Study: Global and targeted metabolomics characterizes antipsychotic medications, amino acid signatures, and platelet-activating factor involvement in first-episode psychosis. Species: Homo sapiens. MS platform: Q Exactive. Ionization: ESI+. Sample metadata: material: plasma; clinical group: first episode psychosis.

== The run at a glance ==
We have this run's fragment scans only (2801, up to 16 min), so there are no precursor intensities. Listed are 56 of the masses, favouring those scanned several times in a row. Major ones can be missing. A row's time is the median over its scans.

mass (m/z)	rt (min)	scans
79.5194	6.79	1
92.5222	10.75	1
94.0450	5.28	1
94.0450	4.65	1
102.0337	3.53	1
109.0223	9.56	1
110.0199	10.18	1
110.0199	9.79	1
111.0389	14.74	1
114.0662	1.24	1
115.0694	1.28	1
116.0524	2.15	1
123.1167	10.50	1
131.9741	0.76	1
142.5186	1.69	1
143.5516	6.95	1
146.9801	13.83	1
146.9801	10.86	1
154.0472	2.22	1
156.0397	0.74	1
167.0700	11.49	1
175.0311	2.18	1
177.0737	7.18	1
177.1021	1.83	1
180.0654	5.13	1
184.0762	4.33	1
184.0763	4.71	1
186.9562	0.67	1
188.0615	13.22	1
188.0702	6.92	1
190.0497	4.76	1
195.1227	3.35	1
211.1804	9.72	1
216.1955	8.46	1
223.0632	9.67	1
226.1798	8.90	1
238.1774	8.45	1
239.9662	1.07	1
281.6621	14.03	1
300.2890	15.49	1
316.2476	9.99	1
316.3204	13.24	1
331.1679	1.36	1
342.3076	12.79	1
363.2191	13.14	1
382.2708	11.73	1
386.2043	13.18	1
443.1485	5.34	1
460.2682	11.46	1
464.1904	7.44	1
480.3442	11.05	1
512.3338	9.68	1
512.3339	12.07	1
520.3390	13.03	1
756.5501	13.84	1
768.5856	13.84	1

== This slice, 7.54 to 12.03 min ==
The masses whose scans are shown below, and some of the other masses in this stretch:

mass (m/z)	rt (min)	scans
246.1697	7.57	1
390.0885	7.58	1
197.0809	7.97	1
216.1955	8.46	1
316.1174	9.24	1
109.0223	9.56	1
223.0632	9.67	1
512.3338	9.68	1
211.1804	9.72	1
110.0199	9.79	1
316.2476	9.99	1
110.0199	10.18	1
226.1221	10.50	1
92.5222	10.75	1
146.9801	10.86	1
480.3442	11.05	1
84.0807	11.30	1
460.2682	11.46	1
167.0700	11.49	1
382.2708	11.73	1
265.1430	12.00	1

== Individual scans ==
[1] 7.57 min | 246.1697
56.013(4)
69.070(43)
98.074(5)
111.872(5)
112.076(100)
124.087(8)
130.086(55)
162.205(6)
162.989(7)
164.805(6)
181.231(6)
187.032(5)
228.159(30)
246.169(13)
Ion formula C12H24NO4+; adduct and structure open. Likely class: Piperidines.
Assigned peaks:
- 246.169: C12H24NO4+ (precursor)
- 228.159: C12H22NO3+
- 130.086: C6H12NO2+
- 112.076: C6H10NO+
- 69.070: C5H9+
- 56.013: C2H2NO+

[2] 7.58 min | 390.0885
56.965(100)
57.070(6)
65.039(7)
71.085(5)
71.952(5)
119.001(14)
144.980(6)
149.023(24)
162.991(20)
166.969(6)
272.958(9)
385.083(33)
Small ions: 71.085 C5H11+, 65.039 C5H5+, 57.070 C4H9+. No confident formula. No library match.

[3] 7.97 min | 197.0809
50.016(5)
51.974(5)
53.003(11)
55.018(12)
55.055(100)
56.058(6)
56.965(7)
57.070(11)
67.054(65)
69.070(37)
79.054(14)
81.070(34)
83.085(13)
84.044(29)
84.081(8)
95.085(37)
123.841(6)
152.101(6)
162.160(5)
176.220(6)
Ion formula C10H13O4+; adduct and structure open.
Assigned peaks:
- 95.085: C7H11+
- 83.085: C6H11+
- 81.070: C6H9+
- 79.054: C6H7+
- 69.070: C5H9+
- 67.054: C5H7+
- 57.070: C4H9+
- 55.055: C4H7+
- 55.018: C3H3O+
- 53.003: C3HO+

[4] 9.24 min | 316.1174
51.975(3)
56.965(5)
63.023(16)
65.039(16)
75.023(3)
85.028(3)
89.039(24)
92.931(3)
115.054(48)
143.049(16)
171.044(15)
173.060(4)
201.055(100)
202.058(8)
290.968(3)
Ion formula C17H18NO5+; adduct and structure open.
Assigned peaks:
- 201.055: C12H9O3+
- 173.060: C11H9O2+
- 171.044: C11H7O2+
- 143.049: C10H7O+
- 115.054: C9H7+
- 89.039: C7H5+
- 65.039: C5H5+
- 63.023: C5H3+

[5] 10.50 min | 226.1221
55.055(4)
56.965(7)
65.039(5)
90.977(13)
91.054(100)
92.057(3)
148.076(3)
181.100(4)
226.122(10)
Ion formula C15H16NO+; adduct and structure open.
Assigned peaks:
- 226.122: C15H16NO+ (precursor)
- 91.054: C7H7+
- 65.039: C5H5+
- 55.055: C4H7+

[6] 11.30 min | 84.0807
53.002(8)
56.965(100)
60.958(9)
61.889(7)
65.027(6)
Ion formula C5H10N+; adduct and structure open. May be an in-source fragment. Some main peaks are unassigned, so the spectrum may be mixed.

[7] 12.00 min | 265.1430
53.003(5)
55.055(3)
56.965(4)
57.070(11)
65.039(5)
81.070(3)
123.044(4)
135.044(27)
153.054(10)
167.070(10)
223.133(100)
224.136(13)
Likely formula C15H20O4 ([M+H]+, ion C15H21O4+).
Assigned peaks:
- 223.133: C13H19O3+
- 167.070: C9H11O3+
- 153.054: C8H9O3+
- 135.044: C8H7O2+
- 65.039: C5H5+
- 57.070: C4H9+
- 53.003: C3HO+

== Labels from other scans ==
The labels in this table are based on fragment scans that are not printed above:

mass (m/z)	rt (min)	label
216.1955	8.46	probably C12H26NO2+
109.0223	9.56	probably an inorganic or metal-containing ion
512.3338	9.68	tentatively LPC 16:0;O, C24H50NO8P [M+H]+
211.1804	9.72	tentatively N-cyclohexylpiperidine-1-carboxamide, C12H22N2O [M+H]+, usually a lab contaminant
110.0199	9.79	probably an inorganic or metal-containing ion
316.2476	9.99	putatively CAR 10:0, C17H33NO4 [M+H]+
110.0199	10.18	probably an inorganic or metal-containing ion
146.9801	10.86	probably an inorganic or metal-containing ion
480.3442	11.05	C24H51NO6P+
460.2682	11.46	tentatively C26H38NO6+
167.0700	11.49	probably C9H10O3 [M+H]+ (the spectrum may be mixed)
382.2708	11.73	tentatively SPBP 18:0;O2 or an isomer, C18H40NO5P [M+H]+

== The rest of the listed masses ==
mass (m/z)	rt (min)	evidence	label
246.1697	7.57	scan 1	C12H24NO4+
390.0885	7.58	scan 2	unknown
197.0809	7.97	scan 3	C10H13O4+
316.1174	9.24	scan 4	C17H18NO5+
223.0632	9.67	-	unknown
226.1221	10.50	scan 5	C15H16NO+
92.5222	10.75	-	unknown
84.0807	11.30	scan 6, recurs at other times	probably C5H10N+ (the spectrum may be mixed) (perhaps background, or a peak's tail)
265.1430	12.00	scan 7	probably C15H20O4 [M+H]+